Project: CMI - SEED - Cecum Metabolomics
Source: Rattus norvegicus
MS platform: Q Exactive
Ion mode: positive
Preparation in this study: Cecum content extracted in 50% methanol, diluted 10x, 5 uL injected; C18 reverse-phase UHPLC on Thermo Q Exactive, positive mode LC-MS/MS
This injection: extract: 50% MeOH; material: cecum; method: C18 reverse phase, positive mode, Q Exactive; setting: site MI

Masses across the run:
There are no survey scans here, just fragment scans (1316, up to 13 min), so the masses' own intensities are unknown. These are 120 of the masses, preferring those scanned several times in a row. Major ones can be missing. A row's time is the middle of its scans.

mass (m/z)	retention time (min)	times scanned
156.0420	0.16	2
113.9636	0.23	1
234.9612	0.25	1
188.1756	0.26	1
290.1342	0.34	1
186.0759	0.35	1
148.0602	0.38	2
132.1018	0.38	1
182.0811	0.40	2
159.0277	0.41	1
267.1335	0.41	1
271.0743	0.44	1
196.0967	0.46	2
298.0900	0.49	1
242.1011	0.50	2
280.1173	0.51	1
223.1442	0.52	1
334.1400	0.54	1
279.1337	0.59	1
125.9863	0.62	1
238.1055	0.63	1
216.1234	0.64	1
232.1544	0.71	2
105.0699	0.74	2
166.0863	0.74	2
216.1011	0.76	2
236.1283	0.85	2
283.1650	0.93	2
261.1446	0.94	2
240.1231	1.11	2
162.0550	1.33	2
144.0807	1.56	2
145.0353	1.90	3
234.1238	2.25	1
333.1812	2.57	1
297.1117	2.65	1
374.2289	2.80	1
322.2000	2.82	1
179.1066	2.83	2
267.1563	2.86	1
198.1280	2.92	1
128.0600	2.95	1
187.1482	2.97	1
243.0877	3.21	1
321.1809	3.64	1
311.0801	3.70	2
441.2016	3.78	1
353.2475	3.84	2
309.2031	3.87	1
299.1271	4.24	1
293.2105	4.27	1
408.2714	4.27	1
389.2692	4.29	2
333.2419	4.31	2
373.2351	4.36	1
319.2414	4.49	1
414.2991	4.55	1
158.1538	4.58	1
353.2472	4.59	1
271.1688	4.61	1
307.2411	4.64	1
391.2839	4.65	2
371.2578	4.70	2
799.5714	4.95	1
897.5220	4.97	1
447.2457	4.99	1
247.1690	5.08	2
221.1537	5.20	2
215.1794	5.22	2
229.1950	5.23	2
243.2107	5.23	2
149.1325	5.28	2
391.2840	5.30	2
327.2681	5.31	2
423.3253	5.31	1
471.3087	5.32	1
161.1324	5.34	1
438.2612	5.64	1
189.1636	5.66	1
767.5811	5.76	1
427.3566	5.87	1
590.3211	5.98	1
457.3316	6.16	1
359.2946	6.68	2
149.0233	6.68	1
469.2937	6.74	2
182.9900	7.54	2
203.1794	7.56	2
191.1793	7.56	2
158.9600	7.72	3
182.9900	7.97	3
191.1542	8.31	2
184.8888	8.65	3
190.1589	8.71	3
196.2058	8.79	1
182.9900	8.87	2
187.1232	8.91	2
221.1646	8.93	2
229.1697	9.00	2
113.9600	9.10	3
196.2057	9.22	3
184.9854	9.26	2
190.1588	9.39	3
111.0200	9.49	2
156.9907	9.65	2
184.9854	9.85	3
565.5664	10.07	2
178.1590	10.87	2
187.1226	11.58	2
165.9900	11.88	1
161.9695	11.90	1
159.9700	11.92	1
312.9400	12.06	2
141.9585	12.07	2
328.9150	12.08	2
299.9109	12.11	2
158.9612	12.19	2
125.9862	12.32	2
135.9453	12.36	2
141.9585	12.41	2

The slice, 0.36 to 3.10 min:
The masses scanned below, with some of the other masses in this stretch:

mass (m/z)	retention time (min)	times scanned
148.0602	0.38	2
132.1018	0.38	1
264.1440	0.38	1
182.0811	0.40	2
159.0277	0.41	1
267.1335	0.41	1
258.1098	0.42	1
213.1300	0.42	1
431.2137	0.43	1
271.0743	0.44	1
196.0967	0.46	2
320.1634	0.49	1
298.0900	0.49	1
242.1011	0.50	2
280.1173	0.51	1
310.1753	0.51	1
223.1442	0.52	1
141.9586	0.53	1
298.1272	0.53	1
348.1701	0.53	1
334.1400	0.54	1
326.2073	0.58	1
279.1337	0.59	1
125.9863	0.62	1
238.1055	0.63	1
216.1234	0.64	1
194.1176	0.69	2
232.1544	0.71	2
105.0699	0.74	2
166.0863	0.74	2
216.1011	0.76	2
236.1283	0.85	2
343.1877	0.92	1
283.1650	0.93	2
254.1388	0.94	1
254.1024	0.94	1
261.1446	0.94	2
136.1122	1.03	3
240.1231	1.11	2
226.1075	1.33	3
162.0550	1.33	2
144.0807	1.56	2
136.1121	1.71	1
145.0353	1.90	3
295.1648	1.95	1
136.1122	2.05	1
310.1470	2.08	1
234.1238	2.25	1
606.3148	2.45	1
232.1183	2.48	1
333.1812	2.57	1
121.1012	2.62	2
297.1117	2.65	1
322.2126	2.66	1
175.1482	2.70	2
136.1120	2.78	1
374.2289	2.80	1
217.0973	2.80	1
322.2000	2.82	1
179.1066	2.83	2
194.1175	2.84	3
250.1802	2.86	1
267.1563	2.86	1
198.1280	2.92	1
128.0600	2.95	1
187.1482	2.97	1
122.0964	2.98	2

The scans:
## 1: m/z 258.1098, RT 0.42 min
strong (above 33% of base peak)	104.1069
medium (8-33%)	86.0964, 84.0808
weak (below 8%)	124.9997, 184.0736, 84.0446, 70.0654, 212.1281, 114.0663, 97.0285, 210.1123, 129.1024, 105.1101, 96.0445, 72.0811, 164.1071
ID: Fragments with one fitting formula: 104.1069 C5H14NO+, 86.0964 C5H12N+, 84.0808 C5H10N+, 84.0446 C4H6NO+, 70.0654 C4H8N+. Candidate ion formulas, none certain: C8H21NO6P+ 0.43. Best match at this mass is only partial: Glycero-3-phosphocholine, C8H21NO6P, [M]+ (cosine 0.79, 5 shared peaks).

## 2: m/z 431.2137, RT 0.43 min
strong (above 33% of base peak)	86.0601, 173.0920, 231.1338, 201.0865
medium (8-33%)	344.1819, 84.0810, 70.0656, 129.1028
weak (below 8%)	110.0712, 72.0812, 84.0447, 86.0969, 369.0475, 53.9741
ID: Likely formula C18H30N4O8 ([M+H]+, ion C18H31N4O8+). A better scan would help confirm this. Estimated probability 0.89.
Peak assignments: 70.0656 C4H8N+; 72.0812 C4H10N+; 84.0447 C4H6NO+; 84.0810 C5H10N+; 86.0601 C4H8NO+; 86.0969 C5H12N+; 110.0712 C5H8N3+; 129.1028 C6H13N2O+; 173.0920 C7H13N2O3+; 201.0865 C8H13N2O4+; 231.1338 C10H19N2O4+; 344.1819 C15H26N3O6+
Chance of each structure for C18H30N4O8 [M+H]+: CC(C)C(NC(=O)C1CC(O)CN1C(=O)C1CC(O)CN1C(=O)C(N)CO)C(=O)O (in silico) 0.16; something else 0.84

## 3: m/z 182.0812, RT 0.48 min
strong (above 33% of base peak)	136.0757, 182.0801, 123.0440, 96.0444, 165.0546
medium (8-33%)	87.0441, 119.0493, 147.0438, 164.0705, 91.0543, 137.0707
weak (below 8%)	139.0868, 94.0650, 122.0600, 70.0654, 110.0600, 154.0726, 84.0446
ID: Level 3: C9H11NO3 | [M+H]+ | Tyrosine or isomer | NC(Cc1ccc(O)cc1)C(=O)O.
Peak assignments: 91.0543 C7H7+; 119.0493 C8H7O+; 123.0440 C7H7O2+; 136.0757 C8H10NO+; 147.0438 C9H7O2+; 165.0546 C9H9O3+; 182.0801 C9H12NO3+ (precursor)

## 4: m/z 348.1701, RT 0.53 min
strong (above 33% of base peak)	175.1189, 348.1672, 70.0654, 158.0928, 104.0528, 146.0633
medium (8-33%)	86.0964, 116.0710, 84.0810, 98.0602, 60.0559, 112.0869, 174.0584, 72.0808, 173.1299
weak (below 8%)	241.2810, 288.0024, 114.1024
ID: Fragments with one fitting formula: 116.0710 C5H10NO2+, 114.1024 C5H12N3+, 112.0869 C5H10N3+, 98.0602 C5H8NO+, 86.0964 C5H12N+, 84.0810 C5H10N+, 72.0808 C4H10N+, 70.0654 C4H8N+. Candidate ion formulas, none certain: C13H26N5O4S+ 0.36. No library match.

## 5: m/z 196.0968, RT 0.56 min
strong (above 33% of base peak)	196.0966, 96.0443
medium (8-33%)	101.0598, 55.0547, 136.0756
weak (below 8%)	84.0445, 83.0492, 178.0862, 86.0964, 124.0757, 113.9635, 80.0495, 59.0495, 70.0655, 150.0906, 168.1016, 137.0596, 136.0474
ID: Composition C10H14NO3+; not identified further. Estimated probability 0.97.
Peak assignments: 55.0547 C4H7+; 83.0492 C5H7O+; 84.0445 C4H6NO+; 96.0443 C5H6NO+; 101.0598 C5H9O2+; 124.0757 C7H10NO+; 136.0756 C8H10NO+; 178.0862 C10H12NO2+; 196.0966 C10H14NO3+ (precursor)
Chance of each structure for C10H13NO3 [M+H]+: 5-(4-oxo-1-pyridinyl)pentanoic acid, O=C(O)CCCCn1ccc(=O)cc1 0.14; O=C([O-])CCCC[n+]1cccc(O)c1 (in silico) 0.04; something else 0.82

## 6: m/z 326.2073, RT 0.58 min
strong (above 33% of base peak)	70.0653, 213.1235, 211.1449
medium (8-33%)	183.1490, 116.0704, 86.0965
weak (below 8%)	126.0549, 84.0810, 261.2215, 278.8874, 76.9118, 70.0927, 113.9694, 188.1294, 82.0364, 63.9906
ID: [M+H]+ of C16H27N3O4; a weak lead is Ile-Pro-Pro, CCC(C)C(N)C(=O)N1CCCC1C(=O)N1CCCC1C(=O)O or something close to it. Estimated probability 0.56. Likely class: Polypeptides.
Peak assignments: 70.0653 C4H8N+; 84.0810 C5H10N+; 86.0965 C5H12N+; 116.0704 C5H10NO2+; 126.0549 C6H8NO2+; 183.1490 C10H19N2O+; 211.1449 C11H19N2O2+; 213.1235 C10H17N2O3+

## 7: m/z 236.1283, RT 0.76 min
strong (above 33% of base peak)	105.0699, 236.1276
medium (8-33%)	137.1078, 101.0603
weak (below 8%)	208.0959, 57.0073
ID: Composition C13H18NO3+; not identified further. Estimated probability 0.99.
Peak assignments: 101.0603 C5H9O2+; 105.0699 C8H9+; 208.0959 C11H14NO3+; 236.1276 C13H18NO3+ (precursor)

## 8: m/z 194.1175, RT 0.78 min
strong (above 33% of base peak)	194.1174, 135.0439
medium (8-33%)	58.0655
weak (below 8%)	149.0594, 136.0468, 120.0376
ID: Likely formula C11H15NO2 ([M+H]+, ion C11H16NO2+). Estimated probability 0.92.
Peak assignments: 58.0655 C3H8N+; 135.0439 C8H7O2+; 149.0594 C9H9O2+; 194.1174 C11H16NO2+ (precursor)
Chance of each structure for C11H15NO2 [M+H]+: 1,3-Benzodioxolylbutanamine, CCC(N)Cc1ccc2c(c1)OCO2 0.13; 3-[[ethyl(methyl)amino]methyl]benzoic acid, CCN(C)Cc1cccc(C(=O)O)c1 0.06; CNC(C)Cc1cccc(C(=O)O)c1 (in silico) 0.03; something else 0.78

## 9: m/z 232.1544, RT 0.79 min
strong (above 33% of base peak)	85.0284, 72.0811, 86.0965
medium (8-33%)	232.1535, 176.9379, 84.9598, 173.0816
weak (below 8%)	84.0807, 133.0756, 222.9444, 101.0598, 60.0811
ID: Lipid: CAR 4:0 (C11H21NO4, [M+H]+). The spectrum gives chain length, not branching or attachment site.
Peak assignments: 60.0811 C3H10N+; 72.0811 C4H10N+; 84.0807 C5H10N+; 85.0284 C4H5O2+; 86.0965 C5H12N+; 101.0598 C5H9O2+; 173.0816 C8H13O4+; 232.1535 C11H22NO4+ (precursor)

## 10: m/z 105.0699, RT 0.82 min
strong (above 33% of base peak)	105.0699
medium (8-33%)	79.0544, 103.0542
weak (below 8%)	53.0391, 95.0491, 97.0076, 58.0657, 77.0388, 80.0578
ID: Composition C8H9+; not identified further. Estimated probability 1.00.
Peak assignments: 53.0391 C4H5+; 79.0544 C6H7+; 105.0699 C8H9+ (precursor)

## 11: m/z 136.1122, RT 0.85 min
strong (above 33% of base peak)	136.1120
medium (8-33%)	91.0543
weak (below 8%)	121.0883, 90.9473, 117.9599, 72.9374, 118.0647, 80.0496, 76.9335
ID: Composition C9H14N+; not identified further. Estimated probability 1.00.
Peak assignments: 80.0496 C5H6N+; 91.0543 C7H7+; 121.0883 C8H11N+•; 136.1120 C9H14N+ (precursor)

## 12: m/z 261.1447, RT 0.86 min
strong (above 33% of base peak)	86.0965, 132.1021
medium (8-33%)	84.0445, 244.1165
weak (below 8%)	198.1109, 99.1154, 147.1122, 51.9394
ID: [M+H]+ of gamma-Glutamylleucine (C11H20N2O5); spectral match. CC(C)CC(NC(=O)CCC(N)C(=O)O)C(=O)O Regioisomers cannot be ruled out by MS2.
Peak assignments: 84.0445 C4H6NO+; 86.0965 C5H12N+; 132.1021 C6H14NO2+

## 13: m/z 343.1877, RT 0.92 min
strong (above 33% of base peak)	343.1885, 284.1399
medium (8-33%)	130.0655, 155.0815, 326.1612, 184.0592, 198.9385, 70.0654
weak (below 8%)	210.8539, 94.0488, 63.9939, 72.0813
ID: Tentative composition C17H23N6O2+. Estimated probability 0.54.
Peak assignments: 63.9939 C4O+•; 70.0654 C4H8N+; 72.0813 C4H10N+; 130.0655 C9H8N+; 155.0815 C7H11N2O2+; 284.1399 C16H18N3O2+; 326.1612 C17H20N5O2+; 343.1885 C17H23N6O2+ (precursor)
Chance of each structure for C17H22N6O2 [M+H]+: NC(N)=NCCCC1NC(=O)C(Cc2c[nH]c3ccccc23)NC1=O 0.32; something else 0.68

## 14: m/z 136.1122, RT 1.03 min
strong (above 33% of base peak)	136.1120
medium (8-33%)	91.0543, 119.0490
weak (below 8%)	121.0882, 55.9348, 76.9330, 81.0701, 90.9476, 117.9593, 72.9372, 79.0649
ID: Composition C9H14N+; not identified further. Estimated probability 1.00.
Peak assignments: 81.0701 C6H9+; 91.0543 C7H7+; 121.0882 C8H11N+•; 136.1120 C9H14N+ (precursor)

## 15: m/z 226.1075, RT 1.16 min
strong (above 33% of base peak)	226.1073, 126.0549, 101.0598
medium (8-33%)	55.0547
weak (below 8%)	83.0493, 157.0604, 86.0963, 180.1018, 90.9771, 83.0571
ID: Tentative composition C11H16NO4+. Estimated probability 0.63.
Peak assignments: 55.0547 C4H7+; 83.0493 C5H7O+; 86.0963 C5H12N+; 101.0598 C5H9O2+; 126.0549 C6H8NO2+; 180.1018 C10H14NO2+; 226.1073 C11H16NO4+ (precursor)
Chance of each structure for C11H15NO4 [M+H]+: 5-(3-hydroxy-2-methyl-4-oxo-1-pyridinyl)pentanoic acid, Cc1c(O)c(=O)ccn1CCCCC(=O)O 0.35; something else 0.65

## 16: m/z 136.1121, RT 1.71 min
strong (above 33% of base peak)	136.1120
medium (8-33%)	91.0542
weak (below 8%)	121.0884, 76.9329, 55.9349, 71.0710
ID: Composition C9H14N+; not identified further. Estimated probability 1.00.
Peak assignments: 91.0542 C7H7+; 121.0884 C8H11N+•; 136.1120 C9H14N+ (precursor)

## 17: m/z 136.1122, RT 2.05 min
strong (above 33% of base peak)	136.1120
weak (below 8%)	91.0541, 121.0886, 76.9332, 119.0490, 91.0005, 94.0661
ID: Composition C9H14N+; not identified further. Estimated probability 1.00.
Peak assignments: 91.0541 C7H7+; 94.0661 C6H8N+; 121.0886 C8H11N+•; 136.1120 C9H14N+ (precursor)

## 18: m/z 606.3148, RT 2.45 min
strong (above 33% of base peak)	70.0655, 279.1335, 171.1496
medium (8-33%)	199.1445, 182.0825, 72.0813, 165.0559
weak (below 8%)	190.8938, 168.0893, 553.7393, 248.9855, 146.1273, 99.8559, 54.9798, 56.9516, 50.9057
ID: Fragments with one fitting formula: 171.1496 C9H19N2O+, 72.0813 C4H10N+, 70.0655 C4H8N+. Formula: undetermined. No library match.

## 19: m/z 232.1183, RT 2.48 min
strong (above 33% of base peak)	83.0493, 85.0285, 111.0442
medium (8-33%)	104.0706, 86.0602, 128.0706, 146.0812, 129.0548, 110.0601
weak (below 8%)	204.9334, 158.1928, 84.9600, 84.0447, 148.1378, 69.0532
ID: Losses from the precursor: C6H10O4 to 86.0602. Candidate ion formulas, none certain: C10H18NO5+ 0.61. The first would be C10H17NO5 as [M+H]+. If C10H18NO5+: assigned ions: 146.0812 C6H12NO3+, 129.0548 C6H9O3+, 128.0706 C6H10NO2+, 111.0442 C6H7O2+, 110.0601 C6H8NO+, 104.0706 C4H10NO2+, 86.0602 C4H8NO+, 85.0285 C4H5O2+, 84.0447 C4H6NO+, 83.0493 C5H7O+. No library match.

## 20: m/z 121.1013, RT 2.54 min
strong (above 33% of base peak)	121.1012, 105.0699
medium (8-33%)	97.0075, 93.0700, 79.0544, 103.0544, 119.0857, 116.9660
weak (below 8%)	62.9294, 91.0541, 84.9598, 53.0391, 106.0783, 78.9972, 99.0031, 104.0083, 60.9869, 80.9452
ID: Composition C9H13+; not identified further. Estimated probability 1.00. Likely class: Benzene and substituted derivatives.
Peak assignments: 53.0391 C4H5+; 79.0544 C6H7+; 91.0541 C7H7+; 93.0700 C7H9+; 105.0699 C8H9+; 121.1012 C9H13+ (precursor)

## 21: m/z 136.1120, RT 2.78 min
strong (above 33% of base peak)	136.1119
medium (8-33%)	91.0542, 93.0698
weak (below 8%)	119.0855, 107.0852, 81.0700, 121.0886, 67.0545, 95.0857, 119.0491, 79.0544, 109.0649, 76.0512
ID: Composition C9H14N+; not identified further. Estimated probability 1.00.
Peak assignments: 67.0545 C5H7+; 79.0544 C6H7+; 81.0700 C6H9+; 91.0542 C7H7+; 93.0698 C7H9+; 95.0857 C7H11+; 107.0852 C8H11+; 119.0855 C9H11+; 121.0886 C8H11N+•; 136.1119 C9H14N+ (precursor)

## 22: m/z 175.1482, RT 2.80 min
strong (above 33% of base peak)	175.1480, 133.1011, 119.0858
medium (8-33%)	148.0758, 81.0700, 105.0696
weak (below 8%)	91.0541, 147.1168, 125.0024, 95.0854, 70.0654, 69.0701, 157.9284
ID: Composition C13H19+; not identified further. Estimated probability 1.00.
Peak assignments: 69.0701 C5H9+; 81.0700 C6H9+; 91.0541 C7H7+; 95.0854 C7H11+; 105.0696 C8H9+; 119.0858 C9H11+; 133.1011 C10H13+; 147.1168 C11H15+; 175.1480 C13H19+ (precursor)
Chance of each structure for C13H20O [M+H-H2O]+: 2,5,5-trimethyl-1,3,6,7-tetrahydronaphthalen-2-ol, CC1(O)CC=C2C(=CCCC2(C)C)C1 0.12; CC1=CC2=CC(O)CC(C)(C)C2CC1 (in silico) 0.03; something else 0.85

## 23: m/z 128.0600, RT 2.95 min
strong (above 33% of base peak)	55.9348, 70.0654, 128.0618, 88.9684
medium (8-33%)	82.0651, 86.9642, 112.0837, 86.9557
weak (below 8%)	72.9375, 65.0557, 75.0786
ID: Fragments with one fitting formula: 70.0654 C4H8N+. Formula: undetermined. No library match.

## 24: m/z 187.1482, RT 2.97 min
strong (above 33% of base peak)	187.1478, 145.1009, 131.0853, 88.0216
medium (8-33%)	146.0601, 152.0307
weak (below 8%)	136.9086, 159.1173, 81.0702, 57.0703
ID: Composition C14H19+; not identified further. Estimated probability 1.00.
Peak assignments: 57.0703 C4H9+; 81.0702 C6H9+; 131.0853 C10H11+; 145.1009 C11H13+; 159.1173 C12H15+; 187.1478 C14H19+ (precursor)

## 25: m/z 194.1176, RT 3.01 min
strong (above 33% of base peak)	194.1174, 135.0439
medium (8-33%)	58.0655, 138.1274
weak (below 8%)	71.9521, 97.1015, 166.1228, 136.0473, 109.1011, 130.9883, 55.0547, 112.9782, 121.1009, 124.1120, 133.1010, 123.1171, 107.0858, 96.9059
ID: Composition C11H16NO2+; not identified further. Estimated probability 0.99.
Peak assignments: 58.0655 C3H8N+; 97.1015 C7H13+; 135.0439 C8H7O2+; 138.1274 C9H16N+; 166.1228 C10H16NO+; 194.1174 C11H16NO2+ (precursor)
Chance of each structure for C11H16NO2 [M]+: (3-carboxyphenyl)methyl-trimethylazanium, C[N+](C)(C)Cc1cccc(C(=O)O)c1 0.26; (4-carboxyphenyl)methyl-trimethylazanium, C[N+](C)(C)Cc1ccc(C(=O)O)cc1 0.10; something else 0.64

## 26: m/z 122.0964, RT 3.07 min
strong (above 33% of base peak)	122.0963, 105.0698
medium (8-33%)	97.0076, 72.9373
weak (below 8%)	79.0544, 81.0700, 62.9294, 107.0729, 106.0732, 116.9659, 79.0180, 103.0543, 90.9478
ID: Composition C8H12N+; not identified further. Estimated probability 1.00.
Peak assignments: 79.0544 C6H7+; 81.0700 C6H9+; 105.0698 C8H9+; 122.0963 C8H12N+ (precursor)

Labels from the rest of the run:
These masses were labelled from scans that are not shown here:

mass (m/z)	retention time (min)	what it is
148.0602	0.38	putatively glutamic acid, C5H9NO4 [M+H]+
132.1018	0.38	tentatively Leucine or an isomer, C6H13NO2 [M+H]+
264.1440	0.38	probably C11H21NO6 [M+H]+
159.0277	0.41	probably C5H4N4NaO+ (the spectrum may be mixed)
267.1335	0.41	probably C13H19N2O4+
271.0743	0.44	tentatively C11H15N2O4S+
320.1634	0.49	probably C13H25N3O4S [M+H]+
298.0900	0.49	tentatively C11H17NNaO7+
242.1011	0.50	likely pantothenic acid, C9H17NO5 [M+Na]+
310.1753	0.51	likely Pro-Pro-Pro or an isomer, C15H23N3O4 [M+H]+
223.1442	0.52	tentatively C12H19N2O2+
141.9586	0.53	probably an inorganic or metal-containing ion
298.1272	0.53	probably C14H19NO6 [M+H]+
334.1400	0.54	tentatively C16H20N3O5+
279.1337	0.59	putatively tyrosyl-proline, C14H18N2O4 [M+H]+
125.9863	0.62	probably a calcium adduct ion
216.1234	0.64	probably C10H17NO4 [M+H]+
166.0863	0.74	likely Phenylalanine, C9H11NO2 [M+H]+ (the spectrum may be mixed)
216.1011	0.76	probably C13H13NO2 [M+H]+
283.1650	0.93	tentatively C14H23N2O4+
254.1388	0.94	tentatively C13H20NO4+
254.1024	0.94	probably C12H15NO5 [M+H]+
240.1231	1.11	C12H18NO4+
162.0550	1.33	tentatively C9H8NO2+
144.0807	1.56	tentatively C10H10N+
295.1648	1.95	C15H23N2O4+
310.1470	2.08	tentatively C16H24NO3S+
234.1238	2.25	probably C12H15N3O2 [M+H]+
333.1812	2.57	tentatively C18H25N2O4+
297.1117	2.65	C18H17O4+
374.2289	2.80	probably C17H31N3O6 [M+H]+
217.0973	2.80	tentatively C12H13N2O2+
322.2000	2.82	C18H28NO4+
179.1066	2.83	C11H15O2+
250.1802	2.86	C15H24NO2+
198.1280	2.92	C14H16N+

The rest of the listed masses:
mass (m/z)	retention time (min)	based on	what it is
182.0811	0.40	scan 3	tentatively Tyrosine or an isomer, C9H11NO3 [M+H]+
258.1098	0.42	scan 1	no label
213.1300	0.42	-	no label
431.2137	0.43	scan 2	probably C18H30N4O8 [M+H]+
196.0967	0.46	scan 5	C10H14NO3+
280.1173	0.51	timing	probably [M+H-H2O]+ of the molecule that gives 298.1272 (C14H19NO6)
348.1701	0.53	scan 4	no label
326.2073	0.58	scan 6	tentatively Ile-Pro-Pro or an isomer, C16H27N3O4 [M+H]+
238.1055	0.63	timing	probably [M+Na]+ of the molecule that gives 216.1234 (C10H17NO4)
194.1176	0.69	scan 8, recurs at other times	probably C11H15NO2 [M+H]+ (perhaps background, or a peak's tail)
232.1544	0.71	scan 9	CAR 4:0, C11H21NO4 [M+H]+
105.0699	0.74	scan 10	C8H9+
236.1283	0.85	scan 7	C13H18NO3+
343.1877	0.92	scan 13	tentatively C17H23N6O2+
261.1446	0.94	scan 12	putatively gamma-Glutamylleucine or an isomer, C11H20N2O5 [M+H]+
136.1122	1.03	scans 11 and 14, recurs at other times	C9H14N+ (perhaps background, or a peak's tail)
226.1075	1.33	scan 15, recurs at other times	tentatively C11H16NO4+ (perhaps background, or a peak's tail)
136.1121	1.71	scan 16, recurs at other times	C9H14N+ (perhaps background, or a peak's tail)
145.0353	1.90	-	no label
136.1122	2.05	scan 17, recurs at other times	C9H14N+ (perhaps background, or a peak's tail)
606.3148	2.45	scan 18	no label
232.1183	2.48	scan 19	no label
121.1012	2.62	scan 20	C9H13+
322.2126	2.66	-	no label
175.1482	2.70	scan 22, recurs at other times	C13H19+ (perhaps background, or a peak's tail)
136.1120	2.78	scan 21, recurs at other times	C9H14N+ (perhaps background, or a peak's tail)
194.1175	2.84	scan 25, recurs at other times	C11H16NO2+ (perhaps background, or a peak's tail)
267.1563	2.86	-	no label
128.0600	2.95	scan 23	no label
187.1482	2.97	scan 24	C14H19+
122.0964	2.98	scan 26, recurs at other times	C8H12N+ (perhaps background, or a peak's tail)

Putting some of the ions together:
- At 0.53 min, 2 masses probably come from one molecule, C14H19NO6: 298.1272 [M+H]+ and 280.1173 [M+H-H2O]+.
- At 0.64 min, 2 masses probably come from one molecule, C10H17NO4: 216.1234 [M+H]+ and 238.1055 [M+Na]+.